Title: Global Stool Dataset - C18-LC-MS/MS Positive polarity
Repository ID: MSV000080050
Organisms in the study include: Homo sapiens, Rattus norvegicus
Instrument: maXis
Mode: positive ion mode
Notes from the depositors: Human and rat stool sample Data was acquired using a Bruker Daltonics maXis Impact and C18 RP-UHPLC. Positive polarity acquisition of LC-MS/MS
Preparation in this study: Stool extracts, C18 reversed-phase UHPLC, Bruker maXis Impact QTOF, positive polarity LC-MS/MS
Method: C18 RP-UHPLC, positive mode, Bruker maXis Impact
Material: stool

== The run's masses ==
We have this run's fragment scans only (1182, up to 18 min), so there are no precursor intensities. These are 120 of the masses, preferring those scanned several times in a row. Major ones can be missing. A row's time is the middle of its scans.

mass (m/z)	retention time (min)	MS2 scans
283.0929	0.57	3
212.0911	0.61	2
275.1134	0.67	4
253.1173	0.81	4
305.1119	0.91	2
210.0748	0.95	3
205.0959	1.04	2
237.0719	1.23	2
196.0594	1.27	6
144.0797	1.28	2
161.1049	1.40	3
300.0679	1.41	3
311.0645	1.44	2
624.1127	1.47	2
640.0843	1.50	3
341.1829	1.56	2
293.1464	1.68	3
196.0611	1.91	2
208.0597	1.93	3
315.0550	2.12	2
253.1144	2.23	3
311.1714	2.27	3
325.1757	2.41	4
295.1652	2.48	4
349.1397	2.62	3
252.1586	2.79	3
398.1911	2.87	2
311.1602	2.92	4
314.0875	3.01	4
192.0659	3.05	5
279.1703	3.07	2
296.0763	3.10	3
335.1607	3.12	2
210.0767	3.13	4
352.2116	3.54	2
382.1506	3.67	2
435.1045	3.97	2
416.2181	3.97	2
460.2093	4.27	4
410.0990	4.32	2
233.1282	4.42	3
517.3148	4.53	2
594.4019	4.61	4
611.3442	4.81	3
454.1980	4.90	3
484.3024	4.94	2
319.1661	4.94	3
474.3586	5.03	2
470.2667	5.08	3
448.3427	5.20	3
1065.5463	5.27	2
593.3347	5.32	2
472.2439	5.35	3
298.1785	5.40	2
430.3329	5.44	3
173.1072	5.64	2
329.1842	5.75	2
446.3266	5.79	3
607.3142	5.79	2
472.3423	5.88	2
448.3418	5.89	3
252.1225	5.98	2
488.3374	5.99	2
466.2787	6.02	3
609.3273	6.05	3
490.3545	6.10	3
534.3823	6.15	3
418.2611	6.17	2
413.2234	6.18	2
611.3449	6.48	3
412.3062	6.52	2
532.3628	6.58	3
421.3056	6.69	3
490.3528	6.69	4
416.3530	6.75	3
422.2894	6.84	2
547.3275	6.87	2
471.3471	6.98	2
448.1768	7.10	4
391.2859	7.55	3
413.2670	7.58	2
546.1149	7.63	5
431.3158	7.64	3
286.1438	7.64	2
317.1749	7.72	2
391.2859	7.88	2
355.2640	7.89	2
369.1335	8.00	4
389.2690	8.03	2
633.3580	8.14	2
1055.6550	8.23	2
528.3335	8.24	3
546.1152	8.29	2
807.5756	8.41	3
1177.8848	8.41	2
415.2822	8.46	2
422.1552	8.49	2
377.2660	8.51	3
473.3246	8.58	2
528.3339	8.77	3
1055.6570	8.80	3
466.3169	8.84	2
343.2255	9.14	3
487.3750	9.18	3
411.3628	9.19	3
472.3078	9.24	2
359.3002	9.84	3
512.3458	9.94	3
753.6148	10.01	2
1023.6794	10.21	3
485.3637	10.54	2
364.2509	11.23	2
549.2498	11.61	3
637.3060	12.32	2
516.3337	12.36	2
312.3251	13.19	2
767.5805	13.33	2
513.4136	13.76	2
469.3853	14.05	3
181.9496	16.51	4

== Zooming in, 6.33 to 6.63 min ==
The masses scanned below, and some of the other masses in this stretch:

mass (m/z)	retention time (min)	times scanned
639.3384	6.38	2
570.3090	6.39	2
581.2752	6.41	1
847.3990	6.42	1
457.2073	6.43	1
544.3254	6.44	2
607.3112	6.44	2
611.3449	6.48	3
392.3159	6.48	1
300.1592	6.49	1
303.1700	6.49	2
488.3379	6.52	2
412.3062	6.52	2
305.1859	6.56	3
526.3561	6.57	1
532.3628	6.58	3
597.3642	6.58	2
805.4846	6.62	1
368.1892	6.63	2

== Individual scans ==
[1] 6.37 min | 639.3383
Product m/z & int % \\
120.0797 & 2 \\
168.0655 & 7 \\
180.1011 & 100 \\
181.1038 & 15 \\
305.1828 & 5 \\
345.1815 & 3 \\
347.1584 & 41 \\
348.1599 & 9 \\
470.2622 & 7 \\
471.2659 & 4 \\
Likely formula C34H46N4O8 ([M+H]+, ion C34H47N4O8+). Confidence 0.77. Class: Tetrapyrroles and derivatives.
Annotated peaks:
  168.0655 C8H10NO3+
  180.1011 C10H14NO2+
  347.1584 C18H23N2O5+
  470.2622 C26H36N3O5+

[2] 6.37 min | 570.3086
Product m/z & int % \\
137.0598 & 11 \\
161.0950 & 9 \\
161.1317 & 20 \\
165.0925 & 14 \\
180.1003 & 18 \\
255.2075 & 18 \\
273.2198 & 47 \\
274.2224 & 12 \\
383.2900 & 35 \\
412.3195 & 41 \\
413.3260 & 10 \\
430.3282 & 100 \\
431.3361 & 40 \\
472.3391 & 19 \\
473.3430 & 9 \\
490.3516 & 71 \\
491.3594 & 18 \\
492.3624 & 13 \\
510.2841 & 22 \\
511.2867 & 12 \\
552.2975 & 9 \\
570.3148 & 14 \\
Likely formula C29H47NO8S ([M+H]+, ion C29H48NO8S+).

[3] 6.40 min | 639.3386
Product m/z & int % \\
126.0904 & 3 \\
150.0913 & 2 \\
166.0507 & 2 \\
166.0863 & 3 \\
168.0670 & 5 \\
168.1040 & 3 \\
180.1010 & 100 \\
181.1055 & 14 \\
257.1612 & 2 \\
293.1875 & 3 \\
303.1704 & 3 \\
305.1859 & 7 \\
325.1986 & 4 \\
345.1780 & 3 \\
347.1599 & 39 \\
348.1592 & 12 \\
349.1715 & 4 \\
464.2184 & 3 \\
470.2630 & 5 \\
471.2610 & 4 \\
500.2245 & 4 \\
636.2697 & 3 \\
Likely formula C34H46N4O8 ([M+H]+, ion C34H47N4O8+). Confidence 0.74.
Annotated peaks:
  180.1010 C10H14NO2+
  305.1859 C17H25N2O3+
  347.1599 C18H23N2O5+
  348.1592 C22H22NO3+
  470.2630 C26H36N3O5+

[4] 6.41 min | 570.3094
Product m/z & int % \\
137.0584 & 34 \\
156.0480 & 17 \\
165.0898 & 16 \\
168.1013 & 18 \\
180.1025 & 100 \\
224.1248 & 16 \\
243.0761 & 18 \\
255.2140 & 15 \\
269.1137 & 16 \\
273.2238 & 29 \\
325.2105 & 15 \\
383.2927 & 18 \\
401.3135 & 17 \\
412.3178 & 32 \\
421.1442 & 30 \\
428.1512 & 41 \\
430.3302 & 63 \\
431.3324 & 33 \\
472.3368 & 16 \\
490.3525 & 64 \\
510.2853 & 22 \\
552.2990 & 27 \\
Tentative composition C29H48NO8S+. Confidence 0.59.
Annotated peaks:
  137.0584 C8H9O2+
  156.0480 C7H10NOS+
  165.0898 C10H13O2+
  168.1013 C9H14NO2+
  180.1025 C10H14NO2+
  255.2140 C16H31S+
  273.2238 C16H33OS+
  383.2927 C26H39O2+
  430.3302 C27H44NO3+
  490.3525 C29H48NO5+ loss of SO3
  510.2853 C27H44NO6S+ loss of C2H4O2
  552.2990 C29H46NO7S+ loss of H2O

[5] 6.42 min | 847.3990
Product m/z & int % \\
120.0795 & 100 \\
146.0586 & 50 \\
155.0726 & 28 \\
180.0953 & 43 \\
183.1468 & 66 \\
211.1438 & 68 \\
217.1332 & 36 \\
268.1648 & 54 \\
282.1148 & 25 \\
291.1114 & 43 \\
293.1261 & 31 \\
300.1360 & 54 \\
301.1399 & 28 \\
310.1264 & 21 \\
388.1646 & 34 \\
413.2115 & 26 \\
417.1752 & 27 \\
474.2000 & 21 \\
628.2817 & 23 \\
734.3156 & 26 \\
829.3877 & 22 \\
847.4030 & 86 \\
Mass differences fit H2O to 829.3877. Formula: undetermined. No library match.

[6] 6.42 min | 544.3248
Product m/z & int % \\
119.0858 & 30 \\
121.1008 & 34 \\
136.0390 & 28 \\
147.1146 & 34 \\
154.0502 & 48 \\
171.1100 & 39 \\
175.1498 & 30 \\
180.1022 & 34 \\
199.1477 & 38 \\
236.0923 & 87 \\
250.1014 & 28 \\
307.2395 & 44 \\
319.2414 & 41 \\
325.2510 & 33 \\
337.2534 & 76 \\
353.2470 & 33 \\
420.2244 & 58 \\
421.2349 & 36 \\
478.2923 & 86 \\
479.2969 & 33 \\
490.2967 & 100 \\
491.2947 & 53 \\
Tentative composition C31H46NO7+. This scan alone may not settle the call. Confidence 0.68.
Possible structures for C31H45NO7 [M+H]+ (probability):
  CC(CCC(=O)Nc1ccc(O)c(C(=O)O)c1)C1CCC2C3C(O)CC4CC(O)CCC4(C)C3CC(O)C12C (in silico) 0.12
  not listed 0.88
Annotated peaks:
  119.0858 C9H11+
  121.1008 C9H13+
  136.0390 C7H6NO2+
  154.0502 C7H8NO3+
  180.1022 C10H14NO2+
  199.1477 C15H19+
  236.0923 C12H14NO4+
  307.2395 C23H31+
  319.2414 C24H31+
  325.2510 C23H33O+
  337.2534 C24H33O+
  353.2470 C24H33O2+
  478.2923 C30H40NO4+
  490.2967 C31H40NO4+ loss of 3 H2O

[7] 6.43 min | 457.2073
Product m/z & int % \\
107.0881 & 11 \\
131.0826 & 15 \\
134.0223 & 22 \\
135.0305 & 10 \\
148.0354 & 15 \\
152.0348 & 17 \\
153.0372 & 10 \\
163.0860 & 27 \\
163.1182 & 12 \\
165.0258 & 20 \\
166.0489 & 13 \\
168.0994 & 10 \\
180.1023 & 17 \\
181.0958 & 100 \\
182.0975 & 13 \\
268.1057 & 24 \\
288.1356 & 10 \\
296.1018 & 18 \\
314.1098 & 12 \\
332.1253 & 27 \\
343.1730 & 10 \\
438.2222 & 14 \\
Ranked ion formulas (unconfirmed): C23H29N4O6+, score 0.10. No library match.

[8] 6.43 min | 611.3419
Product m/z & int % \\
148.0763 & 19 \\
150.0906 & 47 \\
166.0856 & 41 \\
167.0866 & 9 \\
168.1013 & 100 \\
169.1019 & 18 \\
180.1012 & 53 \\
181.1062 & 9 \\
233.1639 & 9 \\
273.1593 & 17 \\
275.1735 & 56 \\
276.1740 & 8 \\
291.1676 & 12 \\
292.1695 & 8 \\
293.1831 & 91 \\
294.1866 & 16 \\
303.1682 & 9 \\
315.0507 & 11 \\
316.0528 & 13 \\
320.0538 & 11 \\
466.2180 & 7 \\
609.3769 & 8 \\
Likely formula C33H46N4O7 ([M+H]+, ion C33H47N4O7+). This scan alone may not settle the call. Confidence 0.78.
Annotated peaks:
  148.0763 C9H10NO+
  150.0906 C9H12NO+
  166.0856 C9H12NO2+
  168.1013 C9H14NO2+
  180.1012 C10H14NO2+
  233.1639 C14H21N2O+
  273.1593 C16H21N2O2+
  275.1735 C16H23N2O2+
  292.1695 C20H22NO+
  303.1682 C17H23N2O3+
  320.0538 C18H10NO5+
  466.2180 C27H32NO6+

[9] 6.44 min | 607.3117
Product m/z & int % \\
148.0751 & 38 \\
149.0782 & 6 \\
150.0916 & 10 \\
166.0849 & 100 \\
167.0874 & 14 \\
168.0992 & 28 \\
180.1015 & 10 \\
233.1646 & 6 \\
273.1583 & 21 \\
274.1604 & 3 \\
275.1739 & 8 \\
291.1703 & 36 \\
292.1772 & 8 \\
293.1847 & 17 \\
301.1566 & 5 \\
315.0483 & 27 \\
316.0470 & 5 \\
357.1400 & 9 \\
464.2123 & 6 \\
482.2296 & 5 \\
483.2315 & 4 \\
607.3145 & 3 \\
Tentative composition C33H43N4O7+. Confidence 0.88.
Annotated peaks:
  148.0751 C9H10NO+
  150.0916 C9H12NO+
  166.0849 C9H12NO2+
  180.1015 C10H14NO2+
  233.1646 C14H21N2O+
  273.1583 C16H21N2O2+
  275.1739 C16H23N2O2+
  291.1703 C16H23N2O3+
  293.1847 C16H25N2O3+
  357.1400 C14H21N4O7+
  607.3145 C33H43N4O7+ precursor

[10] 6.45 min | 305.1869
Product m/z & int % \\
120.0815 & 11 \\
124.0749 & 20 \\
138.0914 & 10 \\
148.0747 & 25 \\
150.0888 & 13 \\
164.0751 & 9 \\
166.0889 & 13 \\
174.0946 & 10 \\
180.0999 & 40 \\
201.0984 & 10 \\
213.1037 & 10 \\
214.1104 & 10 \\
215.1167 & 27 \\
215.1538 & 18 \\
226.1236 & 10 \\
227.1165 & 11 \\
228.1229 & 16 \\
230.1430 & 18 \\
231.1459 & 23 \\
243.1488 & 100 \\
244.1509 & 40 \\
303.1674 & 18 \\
Likely formula C17H24N2O3 ([M+H]+, ion C17H25N2O3+).

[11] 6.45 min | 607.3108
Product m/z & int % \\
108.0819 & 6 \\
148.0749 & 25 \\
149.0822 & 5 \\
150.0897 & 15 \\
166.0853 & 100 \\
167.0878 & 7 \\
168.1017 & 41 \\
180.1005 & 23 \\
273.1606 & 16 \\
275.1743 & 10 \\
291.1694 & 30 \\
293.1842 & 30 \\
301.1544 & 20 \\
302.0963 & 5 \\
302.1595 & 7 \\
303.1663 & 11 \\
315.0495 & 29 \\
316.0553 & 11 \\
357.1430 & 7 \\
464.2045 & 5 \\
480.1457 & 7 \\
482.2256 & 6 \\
Likely formula C33H42N4O7 ([M+H]+, ion C33H43N4O7+). This scan alone may not settle the call. Confidence 0.77.
Annotated peaks:
  148.0749 C9H10NO+
  149.0822 C7H9N4+
  166.0853 C9H12NO2+
  168.1017 C9H14NO2+
  180.1005 C10H14NO2+
  273.1606 C16H21N2O2+
  275.1743 C16H23N2O2+
  291.1694 C16H23N2O3+
  293.1842 C16H25N2O3+
  301.1544 C17H21N2O3+
  303.1663 C12H23N4O5+
  357.1430 C19H21N2O5+
  464.2045 C27H30NO6+
  482.2256 C26H32N3O6+

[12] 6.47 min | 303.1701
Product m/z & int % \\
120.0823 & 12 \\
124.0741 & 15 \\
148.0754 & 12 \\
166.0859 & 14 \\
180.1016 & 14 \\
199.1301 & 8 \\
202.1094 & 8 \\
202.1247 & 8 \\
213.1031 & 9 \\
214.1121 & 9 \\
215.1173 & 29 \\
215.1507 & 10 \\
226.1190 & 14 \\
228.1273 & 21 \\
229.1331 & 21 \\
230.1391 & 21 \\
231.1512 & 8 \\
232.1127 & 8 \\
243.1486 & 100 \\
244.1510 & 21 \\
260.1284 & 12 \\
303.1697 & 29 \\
Tentatively CCC1=C(C)C(=O)NC1=Cc1[nH]c(C)c(CCC(=O)O)c1C or a related isomer (C17H22N2O3, [M+H]+). Confidence 0.51.
Possible structures for C17H22N2O3 [M+H]+ (probability):
  CCC1=C(C)C(=O)NC1=Cc1[nH]c(C)c(CCC(=O)O)c1C 0.10
  CCC1=C(CC)C(=Cc2[nH]cc(CCC(=O)O)c2C)NC1=O 0.04
  CCC1=C(C)C(=O)NC1=Cc1cc(C)c(CCCC(=O)O)[nH]1 0.03
  not listed 0.83
Annotated peaks:
  124.0741 C7H10NO+
  148.0754 C9H10NO+
  166.0859 C9H12NO2+
  180.1016 C10H14NO2+
  213.1031 C13H13N2O+ loss of C4H10O2
  215.1173 C13H15N2O+ loss of C4H8O2
  229.1331 C14H17N2O+ loss of C3H6O2
  232.1127 C17H14N+
  243.1486 C15H19N2O+ loss of C2H4O2
  260.1284 C15H18NO3+ loss of C2H5N
  303.1697 C17H23N2O3+ precursor

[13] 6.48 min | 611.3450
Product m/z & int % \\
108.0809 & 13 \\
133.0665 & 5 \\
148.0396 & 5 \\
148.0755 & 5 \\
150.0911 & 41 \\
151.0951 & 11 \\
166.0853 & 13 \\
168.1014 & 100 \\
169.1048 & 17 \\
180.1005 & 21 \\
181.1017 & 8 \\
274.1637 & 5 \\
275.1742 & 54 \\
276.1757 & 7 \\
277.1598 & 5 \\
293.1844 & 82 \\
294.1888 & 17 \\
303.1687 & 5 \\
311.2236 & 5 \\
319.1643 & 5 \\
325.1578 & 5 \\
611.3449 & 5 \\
Likely formula C33H46N4O7 ([M+H]+, ion C33H47N4O7+). Confidence 0.82.
Annotated peaks:
  108.0809 C7H10N+
  148.0396 C8H6NO2+
  148.0755 C9H10NO+
  150.0911 C9H12NO+
  166.0853 C9H12NO2+
  168.1014 C9H14NO2+
  180.1005 C10H14NO2+
  274.1637 C13H24NO5+
  275.1742 C16H23N2O2+
  277.1598 C20H21O+
  293.1844 C16H25N2O3+
  303.1687 C17H23N2O3+
  311.2236 C19H27N4+
  319.1643 C17H23N2O4+
  325.1578 C24H21O+
  611.3449 C33H47N4O7+ precursor

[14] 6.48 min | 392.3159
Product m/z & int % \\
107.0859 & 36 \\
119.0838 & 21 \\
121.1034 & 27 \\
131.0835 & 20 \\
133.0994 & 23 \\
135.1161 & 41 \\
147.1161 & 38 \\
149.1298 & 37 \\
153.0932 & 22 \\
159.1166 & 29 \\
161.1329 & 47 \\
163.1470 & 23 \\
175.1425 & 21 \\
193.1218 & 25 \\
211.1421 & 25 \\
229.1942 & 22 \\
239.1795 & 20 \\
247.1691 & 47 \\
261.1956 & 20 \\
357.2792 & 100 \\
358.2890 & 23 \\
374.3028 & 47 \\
The ion is C24H42NO3+. Confidence 0.96.
Possible structures for C24H41NO3 [M+H]+ (probability):
  CC(CCC(=O)O)C1CCC2C3CCC4CC(N)CCC4(C)C3CC(O)C12C 0.08
  CC(CCC(=O)O)C1CCC2C3C(O)CC4CC(N)CCC4(C)C3CCC12C 0.04
  not listed 0.88
Annotated peaks:
  107.0859 C8H11+
  135.1161 C10H15+
  147.1161 C11H15+
  159.1166 C12H15+
  161.1329 C12H17+
  163.1470 C12H19+
  193.1218 C12H17O2+
  229.1942 C17H25+
  247.1691 C16H23O2+
  357.2792 C24H37O2+ loss of H2O + NH3
  374.3028 C24H40NO2+ loss of H2O

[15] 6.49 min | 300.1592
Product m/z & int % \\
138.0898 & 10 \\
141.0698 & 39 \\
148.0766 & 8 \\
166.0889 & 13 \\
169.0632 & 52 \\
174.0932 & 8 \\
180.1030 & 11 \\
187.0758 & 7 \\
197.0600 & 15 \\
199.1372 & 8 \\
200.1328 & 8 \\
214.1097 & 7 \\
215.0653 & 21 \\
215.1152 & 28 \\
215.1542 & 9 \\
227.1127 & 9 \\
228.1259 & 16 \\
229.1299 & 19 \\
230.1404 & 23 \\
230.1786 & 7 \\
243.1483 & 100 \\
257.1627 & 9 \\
Tentative composition C18H22NO3+. This scan alone may not settle the call. Some main peaks are unassigned, so the spectrum may be mixed.

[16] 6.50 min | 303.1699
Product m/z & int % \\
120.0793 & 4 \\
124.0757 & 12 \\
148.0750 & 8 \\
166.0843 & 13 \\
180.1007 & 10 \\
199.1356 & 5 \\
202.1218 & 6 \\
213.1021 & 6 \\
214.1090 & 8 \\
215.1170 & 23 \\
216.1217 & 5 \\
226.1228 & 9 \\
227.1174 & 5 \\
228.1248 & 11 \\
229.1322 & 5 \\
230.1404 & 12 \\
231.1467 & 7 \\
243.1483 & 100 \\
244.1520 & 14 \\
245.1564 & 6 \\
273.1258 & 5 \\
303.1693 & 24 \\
Tentatively CCC1=C(C)C(=O)NC1=Cc1[nH]c(C)c(CCC(=O)O)c1C or a related isomer (C17H22N2O3, [M+H]+). Confidence 0.51.
Possible structures for C17H22N2O3 [M+H]+ (probability):
  CCC1=C(C)C(=O)NC1=Cc1[nH]c(C)c(CCC(=O)O)c1C 0.10
  CCC1=C(CC)C(=Cc2[nH]cc(CCC(=O)O)c2C)NC1=O 0.04
  CCC1=C(C)C(=O)NC1=Cc1cc(C)c(CCCC(=O)O)[nH]1 0.03
  not listed 0.83
Annotated peaks:
  120.0793 C8H10N+
  124.0757 C7H10NO+
  148.0750 C9H10NO+
  180.1007 C10H14NO2+
  202.1218 C13H16NO+
  213.1021 C13H13N2O+ loss of C4H10O2
  215.1170 C13H15N2O+ loss of C4H8O2
  226.1228 C15H16NO+ loss of C2H7NO2
  227.1174 C14H15N2O+ loss of C3H8O2
  229.1322 C14H17N2O+ loss of C3H6O2
  231.1467 C14H19N2O+ loss of C3H4O2
  243.1483 C15H19N2O+ loss of C2H4O2
  303.1693 C17H23N2O3+ precursor

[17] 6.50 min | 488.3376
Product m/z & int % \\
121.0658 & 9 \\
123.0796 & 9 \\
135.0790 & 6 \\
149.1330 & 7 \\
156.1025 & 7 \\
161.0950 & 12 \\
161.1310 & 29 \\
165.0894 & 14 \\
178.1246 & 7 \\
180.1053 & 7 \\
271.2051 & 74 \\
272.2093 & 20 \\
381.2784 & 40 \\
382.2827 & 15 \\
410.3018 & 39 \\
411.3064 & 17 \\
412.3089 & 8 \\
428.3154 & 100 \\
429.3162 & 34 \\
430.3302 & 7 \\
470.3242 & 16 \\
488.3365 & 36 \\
Likely formula C29H45NO5 ([M+H]+, ion C29H46NO5+). Confidence 0.95. Class: Steroids and steroid derivatives.
Annotated peaks:
  121.0658 C8H9O+
  123.0796 C8H11O+
  135.0790 C9H11O+
  149.1330 C11H17+
  156.1025 C8H14NO2+
  161.0950 C11H13O+
  161.1310 C12H17+
  165.0894 C10H13O2+
  271.2051 C19H27O+
  381.2784 C26H37O2+
  428.3154 C27H42NO3+ loss of C2H4O2
  430.3302 C27H44NO3+ loss of C2H2O2
  470.3242 C29H44NO4+ loss of H2O
  488.3365 C29H46NO5+ precursor

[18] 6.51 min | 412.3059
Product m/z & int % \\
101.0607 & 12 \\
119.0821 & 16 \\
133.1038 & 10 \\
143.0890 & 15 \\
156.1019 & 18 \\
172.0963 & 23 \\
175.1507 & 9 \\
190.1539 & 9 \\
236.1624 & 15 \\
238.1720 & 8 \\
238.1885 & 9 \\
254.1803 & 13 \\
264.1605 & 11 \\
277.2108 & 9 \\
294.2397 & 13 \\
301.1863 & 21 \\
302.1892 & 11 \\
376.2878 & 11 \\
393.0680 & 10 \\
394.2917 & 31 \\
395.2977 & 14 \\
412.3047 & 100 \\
Tentative composition C23H42NO5+.

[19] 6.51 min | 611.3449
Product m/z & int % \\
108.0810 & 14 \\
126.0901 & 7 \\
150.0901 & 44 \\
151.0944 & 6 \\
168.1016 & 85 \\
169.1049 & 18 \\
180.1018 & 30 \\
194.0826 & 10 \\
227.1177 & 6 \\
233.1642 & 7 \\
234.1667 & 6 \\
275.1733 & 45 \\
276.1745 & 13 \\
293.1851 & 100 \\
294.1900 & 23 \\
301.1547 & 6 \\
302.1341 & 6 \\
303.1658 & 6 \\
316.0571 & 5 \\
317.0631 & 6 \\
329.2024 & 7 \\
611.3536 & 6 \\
Likely formula C33H46N4O7 ([M+H]+, ion C33H47N4O7+). Confidence 0.82.
Annotated peaks:
  108.0810 C7H10N+
  126.0901 C7H12NO+
  150.0901 C9H12NO+
  168.1016 C9H14NO2+
  180.1018 C10H14NO2+
  227.1177 C14H15N2O+
  233.1642 C14H21N2O+
  275.1733 C16H23N2O2+
  293.1851 C16H25N2O3+
  301.1547 C17H21N2O3+
  302.1341 C12H20N3O6+
  303.1658 C12H23N4O5+

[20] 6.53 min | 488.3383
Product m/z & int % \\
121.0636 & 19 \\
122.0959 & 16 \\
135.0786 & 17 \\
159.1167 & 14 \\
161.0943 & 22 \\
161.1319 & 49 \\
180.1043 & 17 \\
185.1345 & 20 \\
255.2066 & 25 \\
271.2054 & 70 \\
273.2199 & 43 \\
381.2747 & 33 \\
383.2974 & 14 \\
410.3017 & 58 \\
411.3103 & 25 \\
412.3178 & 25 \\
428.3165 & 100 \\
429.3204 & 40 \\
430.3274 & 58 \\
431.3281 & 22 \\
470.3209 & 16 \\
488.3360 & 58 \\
Likely formula C29H45NO5 ([M+H]+, ion C29H46NO5+). Confidence 0.90. Class: Steroids and steroid derivatives.
Possible structures for C29H45NO5 [M+H]+ (probability):
  CC(=O)OC1CCC2(C)C(CCC3C2CCC2(C)C3CC3OC4(OCC(C)CC4=NO)C(C)C32)C1 0.17
  CC(=O)OC1CCC2(C)C(CCC3C2CCC2(C)C3CC3OC4(CC(C)CO4)C(=NO)C(C)C32)C1 0.05
  not listed 0.78
Annotated peaks:
  121.0636 C8H9O+
  122.0959 C8H12N+
  159.1167 C12H15+
  161.1319 C12H17+
  271.2054 C19H27O+
  273.2199 C19H29O+
  411.3103 C24H43O5+ loss of C5H3N
  428.3165 C27H42NO3+ loss of C2H4O2
  430.3274 C27H44NO3+ loss of C2H2O2
  488.3360 C29H46NO5+ precursor

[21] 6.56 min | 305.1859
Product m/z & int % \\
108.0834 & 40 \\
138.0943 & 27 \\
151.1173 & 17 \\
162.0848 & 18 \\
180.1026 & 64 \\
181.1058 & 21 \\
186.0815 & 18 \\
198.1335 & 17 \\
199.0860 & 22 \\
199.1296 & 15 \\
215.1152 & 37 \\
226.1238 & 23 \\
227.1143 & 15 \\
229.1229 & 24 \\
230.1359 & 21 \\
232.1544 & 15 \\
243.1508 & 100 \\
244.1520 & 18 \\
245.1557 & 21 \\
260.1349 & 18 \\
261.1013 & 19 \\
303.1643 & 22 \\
The ion is C17H25N2O3+. This scan alone may not settle the call. Some main peaks are unassigned, so the spectrum may be mixed.

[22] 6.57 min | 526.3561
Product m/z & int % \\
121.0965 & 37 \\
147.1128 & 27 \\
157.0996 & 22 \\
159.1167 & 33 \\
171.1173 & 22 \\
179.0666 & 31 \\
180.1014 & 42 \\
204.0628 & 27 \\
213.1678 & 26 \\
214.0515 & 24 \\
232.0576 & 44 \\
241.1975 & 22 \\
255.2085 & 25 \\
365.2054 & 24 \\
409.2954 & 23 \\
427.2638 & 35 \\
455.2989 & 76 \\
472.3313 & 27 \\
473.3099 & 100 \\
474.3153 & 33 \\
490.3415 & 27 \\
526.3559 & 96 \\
By mass alone: 171.1173 C13H15+, 159.1167 C12H15+. Formula: undetermined. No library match.

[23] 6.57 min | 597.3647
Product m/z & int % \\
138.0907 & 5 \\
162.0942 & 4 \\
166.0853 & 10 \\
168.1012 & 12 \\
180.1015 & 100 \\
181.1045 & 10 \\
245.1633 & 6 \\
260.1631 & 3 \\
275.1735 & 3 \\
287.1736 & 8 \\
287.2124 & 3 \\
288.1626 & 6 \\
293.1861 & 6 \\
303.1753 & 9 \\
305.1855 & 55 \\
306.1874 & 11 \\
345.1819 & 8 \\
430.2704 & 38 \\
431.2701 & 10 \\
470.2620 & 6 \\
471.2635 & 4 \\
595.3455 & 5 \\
[M+H]+ of C33H48N4O6; best candidate, uncertain: Stercobilinogen, CCC1C(=O)NC(Cc2[nH]c(Cc3[nH]c(CC4NC(=O)C(C)C4CC)c(C)c3CCC(=O)O)c(CCC(=O)O)c2C)C1C. Confidence 0.58.
Possible structures for C33H48N4O6 [M+H]+ (probability):
  Stercobilinogen, CCC1C(=O)NC(Cc2[nH]c(Cc3[nH]c(CC4NC(=O)C(C)C4CC)c(C)c3CCC(=O)O)c(CCC(=O)O)c2C)C1C 0.58
  not listed 0.42
Annotated peaks:
  138.0907 C8H12NO+
  166.0853 C9H12NO2+
  168.1012 C9H14NO2+
  180.1015 C10H14NO2+
  245.1633 C15H21N2O+
  287.1736 C17H23N2O2+
  293.1861 C16H25N2O3+
  303.1753 C22H23O+
  305.1855 C17H25N2O3+
  431.2701 C28H35N2O2+
  470.2620 C26H36N3O5+

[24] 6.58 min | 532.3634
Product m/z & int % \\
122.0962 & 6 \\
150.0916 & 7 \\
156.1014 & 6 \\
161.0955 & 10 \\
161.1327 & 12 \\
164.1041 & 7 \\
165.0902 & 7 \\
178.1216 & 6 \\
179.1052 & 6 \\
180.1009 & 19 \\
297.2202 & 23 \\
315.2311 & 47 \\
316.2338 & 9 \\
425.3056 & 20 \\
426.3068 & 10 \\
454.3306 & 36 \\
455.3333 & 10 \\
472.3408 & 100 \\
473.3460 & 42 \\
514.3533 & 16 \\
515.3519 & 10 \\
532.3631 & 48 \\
Tentative composition C31H50NO6+. Confidence 0.66.
Annotated peaks:
  122.0962 C8H12N+
  150.0916 C9H12NO+
  156.1014 C8H14NO2+
  161.0955 C11H13O+
  161.1327 C12H17+
  165.0902 C10H13O2+
  178.1216 C11H16NO+
  179.1052 C11H15O2+
  180.1009 C10H14NO2+
  297.2202 C21H29O+
  315.2311 C21H31O2+
  425.3056 C28H41O3+
  454.3306 C29H44NO3+ loss of C2H6O3
  472.3408 C29H46NO4+ loss of C2H4O2
  514.3533 C31H48NO5+ loss of H2O
  532.3631 C31H50NO6+ precursor

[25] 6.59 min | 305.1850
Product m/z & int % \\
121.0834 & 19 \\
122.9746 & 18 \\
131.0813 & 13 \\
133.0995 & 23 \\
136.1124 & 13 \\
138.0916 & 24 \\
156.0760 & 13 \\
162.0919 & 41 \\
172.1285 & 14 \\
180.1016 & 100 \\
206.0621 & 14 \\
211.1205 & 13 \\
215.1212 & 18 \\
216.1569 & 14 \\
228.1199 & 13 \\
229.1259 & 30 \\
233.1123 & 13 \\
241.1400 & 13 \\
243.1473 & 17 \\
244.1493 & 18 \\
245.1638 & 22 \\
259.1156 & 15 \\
The ion is C17H25N2O3+. This scan alone may not settle the call. Some main peaks are unassigned, so the spectrum may be mixed.

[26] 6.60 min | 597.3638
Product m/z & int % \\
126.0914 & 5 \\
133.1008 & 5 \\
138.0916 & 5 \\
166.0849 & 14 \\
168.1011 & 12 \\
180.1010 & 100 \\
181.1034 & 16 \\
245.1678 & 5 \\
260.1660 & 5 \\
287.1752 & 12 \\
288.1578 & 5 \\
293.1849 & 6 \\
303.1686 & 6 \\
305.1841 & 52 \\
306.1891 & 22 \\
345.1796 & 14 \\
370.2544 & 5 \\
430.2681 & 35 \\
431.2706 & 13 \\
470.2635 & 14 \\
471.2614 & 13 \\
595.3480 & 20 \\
[M+H]+ of C33H48N4O6; best candidate, uncertain: Stercobilinogen, CCC1C(=O)NC(Cc2[nH]c(Cc3[nH]c(CC4NC(=O)C(C)C4CC)c(C)c3CCC(=O)O)c(CCC(=O)O)c2C)C1C. Confidence 0.69.
Possible structures for C33H48N4O6 [M+H]+ (probability):
  Stercobilinogen, CCC1C(=O)NC(Cc2[nH]c(Cc3[nH]c(CC4NC(=O)C(C)C4CC)c(C)c3CCC(=O)O)c(CCC(=O)O)c2C)C1C 0.69
  not listed 0.31
Annotated peaks:
  126.0914 C7H12NO+
  133.1008 C10H13+
  138.0916 C8H12NO+
  168.1011 C9H14NO2+
  180.1010 C10H14NO2+
  260.1660 C16H22NO2+
  287.1752 C17H23N2O2+
  288.1578 C17H22NO3+
  293.1849 C16H25N2O3+
  303.1686 C17H23N2O3+
  305.1841 C17H25N2O3+
  345.1796 C19H25N2O4+
  370.2544 C27H32N+
  430.2681 C24H36N3O4+
  470.2635 C26H36N3O5+

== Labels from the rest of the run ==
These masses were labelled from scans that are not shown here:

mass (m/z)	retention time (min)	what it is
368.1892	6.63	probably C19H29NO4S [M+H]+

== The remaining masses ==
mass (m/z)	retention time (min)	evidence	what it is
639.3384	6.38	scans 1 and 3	probably C34H46N4O8 [M+H]+
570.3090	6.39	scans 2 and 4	probably C29H47NO8S [M+H]+
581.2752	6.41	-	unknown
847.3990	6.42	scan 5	unknown
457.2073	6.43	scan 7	unknown
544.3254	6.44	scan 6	tentatively C31H46NO7+
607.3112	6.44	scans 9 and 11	probably C33H42N4O7 [M+H]+
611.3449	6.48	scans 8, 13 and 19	probably C33H46N4O7 [M+H]+
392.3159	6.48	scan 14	C24H42NO3+
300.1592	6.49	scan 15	tentatively C18H22NO3+ (the spectrum may be mixed)
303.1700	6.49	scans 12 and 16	tentatively CCC1=C(C)C(=O)NC1=Cc1[nH]c(C)c(CCC(=O)O)c1C or an isomer, C17H22N2O3 [M+H]+
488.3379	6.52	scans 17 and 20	probably C29H45NO5 [M+H]+
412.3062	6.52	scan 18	tentatively C23H42NO5+
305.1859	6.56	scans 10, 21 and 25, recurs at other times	probably C17H24N2O3 [M+H]+ (perhaps background, or a peak's tail)
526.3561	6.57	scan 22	unknown
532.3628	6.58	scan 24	tentatively C31H50NO6+
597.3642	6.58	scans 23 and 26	tentatively Stercobilinogen, C33H48N4O6 [M+H]+
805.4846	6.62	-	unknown